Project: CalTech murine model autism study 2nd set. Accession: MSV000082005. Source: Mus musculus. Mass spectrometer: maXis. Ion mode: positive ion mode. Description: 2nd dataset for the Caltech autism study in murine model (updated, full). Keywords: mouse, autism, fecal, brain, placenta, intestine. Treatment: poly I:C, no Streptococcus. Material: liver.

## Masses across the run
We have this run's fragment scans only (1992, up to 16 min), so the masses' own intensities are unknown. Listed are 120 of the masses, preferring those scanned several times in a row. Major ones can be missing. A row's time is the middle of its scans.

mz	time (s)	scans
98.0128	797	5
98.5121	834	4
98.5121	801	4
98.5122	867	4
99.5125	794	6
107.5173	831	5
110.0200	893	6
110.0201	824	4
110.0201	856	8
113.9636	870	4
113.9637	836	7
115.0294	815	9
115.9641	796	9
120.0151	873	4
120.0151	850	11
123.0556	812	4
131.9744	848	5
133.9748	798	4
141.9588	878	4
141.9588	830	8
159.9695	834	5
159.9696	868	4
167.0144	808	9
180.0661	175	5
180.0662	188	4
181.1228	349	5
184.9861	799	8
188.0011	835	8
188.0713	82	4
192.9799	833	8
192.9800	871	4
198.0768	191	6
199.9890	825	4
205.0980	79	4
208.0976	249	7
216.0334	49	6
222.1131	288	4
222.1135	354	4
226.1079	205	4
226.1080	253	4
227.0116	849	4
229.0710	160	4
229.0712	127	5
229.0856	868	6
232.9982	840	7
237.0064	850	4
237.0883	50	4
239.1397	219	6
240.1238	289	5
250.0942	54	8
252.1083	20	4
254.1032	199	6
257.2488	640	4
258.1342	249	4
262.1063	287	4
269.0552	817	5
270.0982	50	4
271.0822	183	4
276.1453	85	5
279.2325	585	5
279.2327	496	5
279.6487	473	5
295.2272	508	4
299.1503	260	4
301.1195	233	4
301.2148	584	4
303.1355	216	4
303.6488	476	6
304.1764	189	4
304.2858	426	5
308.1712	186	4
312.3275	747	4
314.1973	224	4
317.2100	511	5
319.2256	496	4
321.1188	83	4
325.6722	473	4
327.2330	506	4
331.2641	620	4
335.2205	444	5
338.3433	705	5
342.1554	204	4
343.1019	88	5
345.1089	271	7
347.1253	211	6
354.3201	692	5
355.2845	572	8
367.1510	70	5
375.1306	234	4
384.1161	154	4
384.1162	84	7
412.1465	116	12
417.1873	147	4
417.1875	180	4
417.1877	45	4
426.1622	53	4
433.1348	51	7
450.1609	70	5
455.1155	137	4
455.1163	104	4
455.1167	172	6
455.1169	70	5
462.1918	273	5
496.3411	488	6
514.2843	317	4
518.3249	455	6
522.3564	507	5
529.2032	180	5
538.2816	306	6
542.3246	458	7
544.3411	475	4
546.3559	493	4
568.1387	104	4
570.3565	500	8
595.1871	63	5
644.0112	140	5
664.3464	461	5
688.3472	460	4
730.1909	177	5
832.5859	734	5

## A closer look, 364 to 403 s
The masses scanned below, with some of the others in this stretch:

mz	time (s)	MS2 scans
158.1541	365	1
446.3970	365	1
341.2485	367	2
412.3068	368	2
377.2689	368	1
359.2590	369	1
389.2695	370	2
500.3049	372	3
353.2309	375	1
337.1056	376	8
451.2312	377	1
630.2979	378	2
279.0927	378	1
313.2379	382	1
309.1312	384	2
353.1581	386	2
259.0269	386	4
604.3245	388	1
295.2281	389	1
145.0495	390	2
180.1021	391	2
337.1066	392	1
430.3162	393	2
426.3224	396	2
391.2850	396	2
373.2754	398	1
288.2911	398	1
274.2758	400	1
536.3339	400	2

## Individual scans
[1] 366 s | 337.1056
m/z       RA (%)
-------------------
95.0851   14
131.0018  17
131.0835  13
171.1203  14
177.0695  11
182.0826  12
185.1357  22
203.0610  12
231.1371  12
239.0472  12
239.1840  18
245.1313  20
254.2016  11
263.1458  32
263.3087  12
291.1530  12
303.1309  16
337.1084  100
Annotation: Fragments with one fitting formula: 95.0851 C7H11+.

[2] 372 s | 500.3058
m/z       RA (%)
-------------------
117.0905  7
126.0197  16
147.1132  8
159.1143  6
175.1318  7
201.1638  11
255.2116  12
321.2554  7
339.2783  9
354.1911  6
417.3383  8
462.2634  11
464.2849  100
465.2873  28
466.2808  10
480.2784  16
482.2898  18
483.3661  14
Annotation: Composition C26H46NO6S+; not identified further. Confidence 1.00. Class: Steroids and steroid derivatives.
Candidates for C26H45NO6S [M+H]+, with the chance of each:
Taurodeoxycholic acid, CC(CCC(=O)NCCS(=O)(=O)O)C1CCC2C3CCC4CC(O)CCC4(C)C3CC(O)C12C (0.26)
CC(CCC(=O)NCCS(=O)(=O)O)C1CCC2C1C(C)CC1C2C(O)CC2CC(O)CCC21C (0.05)
other (0.69)
Peak assignments:
117.0905 C6H13O2+
126.0197 C5H4NO3+
201.1638 C15H21+
255.2116 C19H27+
354.1911 C18H28NO6+
464.2849 C26H42NO4S+ (2 H2O lost)

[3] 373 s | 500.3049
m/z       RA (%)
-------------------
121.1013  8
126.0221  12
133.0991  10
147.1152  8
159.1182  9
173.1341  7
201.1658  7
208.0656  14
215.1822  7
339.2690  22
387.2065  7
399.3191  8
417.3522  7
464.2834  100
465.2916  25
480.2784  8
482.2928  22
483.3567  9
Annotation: [M+H]+ of C26H45NO6S; a weak lead is Taurodeoxycholic acid, CC(CCC(=O)NCCS(=O)(=O)O)C1CCC2C3CCC4CC(O)CCC4(C)C3CC(O)C12C or something close to it. Confidence 0.69. Class: Steroids and steroid derivatives.
Candidates for C26H45NO6S [M+H]+, with the chance of each:
Taurodeoxycholic acid, CC(CCC(=O)NCCS(=O)(=O)O)C1CCC2C3CCC4CC(O)CCC4(C)C3CC(O)C12C (0.26)
Taurochenodeoxycholic acid, CC(CCC(=O)NCCS(=O)(=O)O)C1CCC2C3C(O)CC4CC(O)CCC4(C)C3CCC12C (0.13)
CC(CCC(=O)NCCS(=O)(=O)O)C1CCC2C1C(C)CC1C2C(O)CC2CC(O)CCC21C (0.06)
other (0.55)
Peak assignments:
121.1013 C9H13+
126.0221 C2H8NO3S+
215.1822 C13H27S+
339.2690 C24H35O+
464.2834 C26H42NO4S+ (2 H2O lost)
465.2916 C26H43NO4S+•
482.2928 C26H44NO5S+ (H2O lost)

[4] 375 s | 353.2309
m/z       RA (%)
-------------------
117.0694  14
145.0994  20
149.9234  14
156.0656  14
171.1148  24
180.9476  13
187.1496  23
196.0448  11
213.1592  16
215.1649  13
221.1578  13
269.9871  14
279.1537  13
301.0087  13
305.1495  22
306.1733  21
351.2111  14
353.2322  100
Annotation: Best ion formula, uncertain: C18H34NaO5+. This spectrum alone may not be enough to confirm it.

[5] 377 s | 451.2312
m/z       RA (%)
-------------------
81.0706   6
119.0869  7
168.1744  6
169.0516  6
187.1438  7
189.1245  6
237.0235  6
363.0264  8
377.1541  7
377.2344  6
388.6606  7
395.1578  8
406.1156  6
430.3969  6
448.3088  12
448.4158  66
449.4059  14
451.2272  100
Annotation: Fragments with one fitting formula: 168.1744 C11H22N+, 81.0706 C6H9+.

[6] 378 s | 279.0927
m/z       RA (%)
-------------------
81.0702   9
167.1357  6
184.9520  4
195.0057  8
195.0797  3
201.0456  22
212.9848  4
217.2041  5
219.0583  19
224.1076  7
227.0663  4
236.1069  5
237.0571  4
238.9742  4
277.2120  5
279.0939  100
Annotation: Best ion formula, uncertain: C18H16OP+. This scan alone may not settle the call.

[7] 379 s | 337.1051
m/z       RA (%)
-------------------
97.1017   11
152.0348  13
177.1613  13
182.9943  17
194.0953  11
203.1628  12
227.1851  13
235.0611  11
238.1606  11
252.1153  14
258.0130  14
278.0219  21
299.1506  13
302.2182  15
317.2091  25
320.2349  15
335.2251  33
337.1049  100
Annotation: Fragments with one fitting formula: 97.1017 C7H13+.

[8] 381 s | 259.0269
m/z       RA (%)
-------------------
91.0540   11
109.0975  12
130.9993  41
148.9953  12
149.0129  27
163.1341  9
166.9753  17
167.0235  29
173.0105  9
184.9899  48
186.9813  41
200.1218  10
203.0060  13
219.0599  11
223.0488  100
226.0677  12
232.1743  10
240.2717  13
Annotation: Fragments with one fitting formula: 91.0540 C7H7+.

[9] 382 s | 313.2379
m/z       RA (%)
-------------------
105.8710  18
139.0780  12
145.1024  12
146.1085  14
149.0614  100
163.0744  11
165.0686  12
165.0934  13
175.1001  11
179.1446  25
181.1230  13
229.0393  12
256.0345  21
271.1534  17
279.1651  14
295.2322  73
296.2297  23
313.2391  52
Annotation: Best ion formula, uncertain: C18H33O4+. Much of the strong signal is not assigned to this ion.

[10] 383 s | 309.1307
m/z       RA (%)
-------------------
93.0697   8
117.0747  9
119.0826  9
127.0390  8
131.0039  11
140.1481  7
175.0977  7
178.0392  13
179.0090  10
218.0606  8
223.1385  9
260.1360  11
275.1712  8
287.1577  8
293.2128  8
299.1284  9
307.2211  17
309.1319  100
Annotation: Fragments with one fitting formula: 93.0697 C7H9+.

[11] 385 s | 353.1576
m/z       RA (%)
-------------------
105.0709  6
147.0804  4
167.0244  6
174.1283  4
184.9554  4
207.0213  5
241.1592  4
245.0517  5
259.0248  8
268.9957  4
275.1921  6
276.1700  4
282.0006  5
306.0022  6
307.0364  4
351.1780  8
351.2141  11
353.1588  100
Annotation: Fragments with one fitting formula: 174.1283 C12H16N+, 105.0709 C8H9+.

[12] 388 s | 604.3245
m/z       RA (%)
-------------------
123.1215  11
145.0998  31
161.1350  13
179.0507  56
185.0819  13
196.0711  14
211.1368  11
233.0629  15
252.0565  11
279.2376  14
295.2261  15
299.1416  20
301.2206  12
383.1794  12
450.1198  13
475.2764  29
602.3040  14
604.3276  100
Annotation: Best ion formula, uncertain: C28H50N3O9S+. This scan alone may not settle the call. Confidence 0.64.
Peak assignments:
179.0507 C13H7O+
185.0819 C9H13O4+
196.0711 C8H10N3O3+
211.1368 C15H17N+•
301.2206 C17H33O2S+
604.3276 C28H50N3O9S+ precursor

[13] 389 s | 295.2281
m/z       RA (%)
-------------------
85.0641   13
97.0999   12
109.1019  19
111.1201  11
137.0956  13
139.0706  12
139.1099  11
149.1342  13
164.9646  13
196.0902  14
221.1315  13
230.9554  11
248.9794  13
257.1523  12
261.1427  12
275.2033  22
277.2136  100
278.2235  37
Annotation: Best ion formula, uncertain: C18H31O3+.

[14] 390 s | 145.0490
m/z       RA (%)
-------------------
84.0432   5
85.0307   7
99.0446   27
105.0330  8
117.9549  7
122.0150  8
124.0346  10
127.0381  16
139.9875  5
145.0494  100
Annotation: Best ion formula, uncertain: C6H9O4+. This scan alone may not settle the call.

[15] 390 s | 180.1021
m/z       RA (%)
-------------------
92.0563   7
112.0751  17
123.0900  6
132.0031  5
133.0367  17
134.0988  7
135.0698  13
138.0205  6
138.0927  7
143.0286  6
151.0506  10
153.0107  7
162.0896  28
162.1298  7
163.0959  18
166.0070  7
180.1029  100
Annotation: Best ion formula, uncertain: C10H14NO2+.

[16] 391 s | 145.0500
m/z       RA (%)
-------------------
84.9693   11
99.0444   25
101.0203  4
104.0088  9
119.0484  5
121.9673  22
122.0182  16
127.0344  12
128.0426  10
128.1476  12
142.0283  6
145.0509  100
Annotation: Composition C6H9O4+; not identified further.

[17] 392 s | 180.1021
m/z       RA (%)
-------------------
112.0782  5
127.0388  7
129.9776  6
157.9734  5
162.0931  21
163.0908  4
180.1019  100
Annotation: Best ion formula, uncertain: C10H14NO2+.

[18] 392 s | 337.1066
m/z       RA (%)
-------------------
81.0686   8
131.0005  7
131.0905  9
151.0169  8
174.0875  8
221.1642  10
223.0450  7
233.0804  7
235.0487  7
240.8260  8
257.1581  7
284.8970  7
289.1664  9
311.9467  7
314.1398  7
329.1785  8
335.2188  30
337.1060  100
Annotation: Not annotated.

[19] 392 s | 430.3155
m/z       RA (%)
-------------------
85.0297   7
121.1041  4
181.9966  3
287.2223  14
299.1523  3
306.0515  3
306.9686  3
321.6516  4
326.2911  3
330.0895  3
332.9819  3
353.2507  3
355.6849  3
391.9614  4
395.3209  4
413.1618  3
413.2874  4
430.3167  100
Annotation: Precursor loses NH3 to 413.2874.

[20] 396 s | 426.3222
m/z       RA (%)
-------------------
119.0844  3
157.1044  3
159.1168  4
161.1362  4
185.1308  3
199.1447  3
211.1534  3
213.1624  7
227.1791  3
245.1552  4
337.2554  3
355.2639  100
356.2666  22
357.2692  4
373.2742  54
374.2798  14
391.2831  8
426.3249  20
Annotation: C24H44NO5+; most likely C24H40O5 as [M+NH4]+. No structure assigned. Confidence 0.83. Class: Steroids and steroid derivatives. This scan alone may not settle the call.
Peak assignments:
159.1168 C12H15+
355.2639 C24H35O2+
373.2742 C24H37O3+ (2 H2O + NH3 lost)
391.2831 C24H39O4+ (H2O + NH3 lost)
426.3249 C24H44NO5+ precursor

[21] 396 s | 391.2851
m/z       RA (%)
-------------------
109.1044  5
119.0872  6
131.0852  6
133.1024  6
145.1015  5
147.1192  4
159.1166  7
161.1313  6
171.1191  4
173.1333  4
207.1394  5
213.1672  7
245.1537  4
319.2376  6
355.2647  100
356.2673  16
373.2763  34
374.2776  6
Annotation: Comes out with scan 20, and together they fit one molecule, C24H40O5, as [M+NH4]+ there and [M+H-H2O]+ here. [M+H-H2O]+ of C24H40O5; probably cholic acid, CC(CCC(=O)O)C1CCC2C3C(O)CC4CC(O)CCC4(C)C3CC(O)C12C or a near isomer. Confidence 0.75.
Candidates, with the chance of each:
cholic acid, CC(CCC(=O)O)C1CCC2C3C(O)CC4CC(O)CCC4(C)C3CC(O)C12C as [M+H-H2O]+ (0.23)
CC(CCC(=O)O)C1CCC2C3CCC4CC(O)CCC4(C)C34OC4CC12C as [M+H]+ (0.04)
3beta-Hydroxy-11-oxo-5beta-cholan-24-oic Acid, CC(CCC(=O)O)C1CCC2C3CCC4CC(O)CCC4(C)C3C(=O)CC12C as [M+H]+ (0.04)
CC(CCC(=O)O)C1CCC2C3C(O)CC4CC(O)CCC4(C)C3C(O)CC12C as [M+H-H2O]+ (0.04)
3alpha,12alpha,15alpha-Trihydroxy-5beta-cholan-24-oic Acid, CC(CCC(=O)O)C1CC(O)C2C3CCC4CC(O)CCC4(C)C3CC(O)C12C as [M+H-H2O]+ (0.04)
other (0.61)
Peak assignments:
131.0852 C10H11+
133.1024 C10H13+
145.1015 C11H13+
159.1166 C12H15+
207.1394 C13H19O2+
245.1537 C16H21O2+
355.2647 C24H35O2+ (2 H2O lost)
373.2763 C24H37O3+ (H2O lost)

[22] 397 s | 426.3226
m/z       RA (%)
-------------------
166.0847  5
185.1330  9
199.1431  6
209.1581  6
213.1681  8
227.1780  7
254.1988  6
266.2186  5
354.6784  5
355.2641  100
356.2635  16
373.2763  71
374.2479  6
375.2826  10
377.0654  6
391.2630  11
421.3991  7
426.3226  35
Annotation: Appears at about the same time as scan 21, and together they fit one molecule, C24H40O5, as [M+H-H2O]+ there and [M+NH4]+ here. [M+NH4]+ of C24H40O5; probably cholic acid, CC(CCC(=O)O)C1CCC2C3C(O)CC4CC(O)CCC4(C)C3CC(O)C12C or a near isomer. Confidence 0.78. Class: Steroids and steroid derivatives.
Candidates for C24H40O5 [M+NH4]+, with the chance of each:
cholic acid, CC(CCC(=O)O)C1CCC2C3C(O)CC4CC(O)CCC4(C)C3CC(O)C12C (0.10)
1,3,12-Trihydroxycholan-24-oic acid, CC(CCC(=O)O)C1CCC2C3CCC4CC(O)CC(O)C4(C)C3CC(O)C12C (0.07)
1beta,3alpha,7alpha-Trihydroxy-5beta-cholan-24-oic Acid, CC(CCC(=O)O)C1CCC2C3C(O)CC4CC(O)CC(O)C4(C)C3CCC12C (0.06)
avicholic acid, CC(CCC(=O)O)C1C(O)CC2C3C(O)CC4CC(O)CCC4(C)C3CCC21C (0.05)
CC(CCC(=O)O)C1CC(O)C2C3CCC4CC(O)CCC4(C)C3C(O)CC12C (0.04)
other (0.68)
Peak assignments:
185.1330 C14H17+
355.2641 C24H35O2+
373.2763 C24H37O3+ (2 H2O + NH3 lost)
426.3226 C24H44NO5+ precursor

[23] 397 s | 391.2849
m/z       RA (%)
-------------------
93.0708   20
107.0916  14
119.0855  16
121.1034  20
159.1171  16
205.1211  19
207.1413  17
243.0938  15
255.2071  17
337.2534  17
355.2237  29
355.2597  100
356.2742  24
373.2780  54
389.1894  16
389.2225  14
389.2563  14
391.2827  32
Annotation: Comes out with scan 20, and the two masses fit one molecule, C24H40O5, as [M+NH4]+ there and [M+H-H2O]+ here. So this ion is probably C24H39O4+.

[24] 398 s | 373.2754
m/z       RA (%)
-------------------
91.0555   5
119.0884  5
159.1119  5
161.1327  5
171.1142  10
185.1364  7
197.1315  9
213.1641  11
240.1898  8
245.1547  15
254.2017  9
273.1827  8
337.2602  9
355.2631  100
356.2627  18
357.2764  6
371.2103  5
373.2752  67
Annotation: Comes out with scan 21, and together they fit one molecule, C24H40O5, as [M+H-H2O]+ there and [M+H-2H2O]+ here. The ion is then C24H37O3+.
Candidates for C24H40O5 [M+H-2H2O]+, with the chance of each:
cholic acid, CC(CCC(=O)O)C1CCC2C3C(O)CC4CC(O)CCC4(C)C3CC(O)C12C (0.10)
other (0.90)
Peak assignments:
161.1327 C12H17+
213.1641 C16H21+
245.1547 C16H21O2+
355.2631 C24H35O2+ (H2O lost)
373.2752 C24H37O3+ precursor

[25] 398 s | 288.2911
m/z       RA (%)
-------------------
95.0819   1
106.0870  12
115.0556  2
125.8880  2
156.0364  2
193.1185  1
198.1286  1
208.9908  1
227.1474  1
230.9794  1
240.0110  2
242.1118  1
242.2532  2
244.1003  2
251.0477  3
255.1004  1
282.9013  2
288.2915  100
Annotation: Best ion formula, uncertain: C17H38NO2+.

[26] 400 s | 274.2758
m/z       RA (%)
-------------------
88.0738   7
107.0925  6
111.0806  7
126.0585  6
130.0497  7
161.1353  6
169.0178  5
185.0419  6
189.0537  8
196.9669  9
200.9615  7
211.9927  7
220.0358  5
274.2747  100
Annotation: Best ion formula, uncertain: C16H36NO2+. This scan alone may not settle the call.

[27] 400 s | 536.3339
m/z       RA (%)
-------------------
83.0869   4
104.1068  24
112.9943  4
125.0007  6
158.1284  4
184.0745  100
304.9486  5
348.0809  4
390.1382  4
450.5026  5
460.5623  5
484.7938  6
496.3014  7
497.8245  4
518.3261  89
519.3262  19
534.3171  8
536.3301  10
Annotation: C26H51NO8P+; most likely C26H50NO8P as [M+H]+. No structure assigned. Confidence 0.77. Class: Glycerophospholipids.
Peak assignments:
104.1068 C5H14NO+
125.0007 C2H6O4P+
184.0745 C5H15NO4P+
518.3261 C26H49NO7P+ (H2O lost)
536.3301 C26H51NO8P+ precursor

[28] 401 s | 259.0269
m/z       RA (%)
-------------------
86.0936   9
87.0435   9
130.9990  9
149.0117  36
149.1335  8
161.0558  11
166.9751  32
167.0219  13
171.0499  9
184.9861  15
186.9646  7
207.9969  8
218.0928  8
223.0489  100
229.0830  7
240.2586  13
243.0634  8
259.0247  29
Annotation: Fragments with one fitting formula: 87.0435 C4H7O2+.

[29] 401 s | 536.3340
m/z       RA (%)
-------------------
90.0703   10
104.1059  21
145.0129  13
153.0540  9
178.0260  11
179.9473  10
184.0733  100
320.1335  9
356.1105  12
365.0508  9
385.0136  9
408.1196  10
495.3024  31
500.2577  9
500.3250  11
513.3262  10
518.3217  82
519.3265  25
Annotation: Composition C26H51NO8P+; not identified further. This scan alone may not settle the call.

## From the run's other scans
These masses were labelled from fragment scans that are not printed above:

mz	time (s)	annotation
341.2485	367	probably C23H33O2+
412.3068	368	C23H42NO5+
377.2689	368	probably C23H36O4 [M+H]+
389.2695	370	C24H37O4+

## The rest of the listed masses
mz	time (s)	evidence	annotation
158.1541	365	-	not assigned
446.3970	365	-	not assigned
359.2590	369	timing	probably [M+H-H2O]+ of the molecule that gives 377.2689 (C23H36O4)
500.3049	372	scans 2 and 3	tentatively Taurodeoxycholic acid or an isomer, C26H45NO6S [M+H]+
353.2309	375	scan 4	tentatively C18H34NaO5+
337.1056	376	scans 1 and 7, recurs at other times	not assigned (perhaps background, or a peak's tail)
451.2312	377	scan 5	not assigned
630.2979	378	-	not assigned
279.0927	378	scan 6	tentatively C18H16OP+
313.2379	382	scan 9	tentatively C18H33O4+ (the spectrum may be mixed)
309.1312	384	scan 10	not assigned
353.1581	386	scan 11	not assigned
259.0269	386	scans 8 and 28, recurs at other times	not assigned (perhaps background, or a peak's tail)
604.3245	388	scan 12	tentatively C28H50N3O9S+
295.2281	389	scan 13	tentatively C18H31O3+
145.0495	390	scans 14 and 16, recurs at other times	tentatively C6H9O4+ (perhaps background, or a peak's tail)
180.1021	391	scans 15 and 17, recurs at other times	tentatively C10H14NO2+ (perhaps background, or a peak's tail)
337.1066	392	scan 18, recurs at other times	not assigned (perhaps background, or a peak's tail)
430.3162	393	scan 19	not assigned
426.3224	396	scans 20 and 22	likely cholic acid or an isomer, C24H40O5 [M+NH4]+
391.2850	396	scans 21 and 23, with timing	probably [M+H-H2O]+ of the molecule that gives 426.3224 (likely cholic acid or an isomer)
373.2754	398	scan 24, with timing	probably [M+H-2H2O]+ of the molecule that gives 426.3224 (likely cholic acid or an isomer)
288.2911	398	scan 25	tentatively C17H38NO2+
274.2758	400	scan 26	tentatively C16H36NO2+
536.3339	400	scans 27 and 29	probably C26H50NO8P [M+H]+

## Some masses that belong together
- At 368 s, 2 masses probably come from one molecule, C23H36O4: 377.2689 [M+H]+ and 359.2590 [M+H-H2O]+.
- At 396 s, 3 masses probably come from one molecule, likely cholic acid or an isomer (C24H40O5): 426.3224 [M+NH4]+, 391.2850 [M+H-H2O]+ and 373.2754 [M+H-2H2O]+.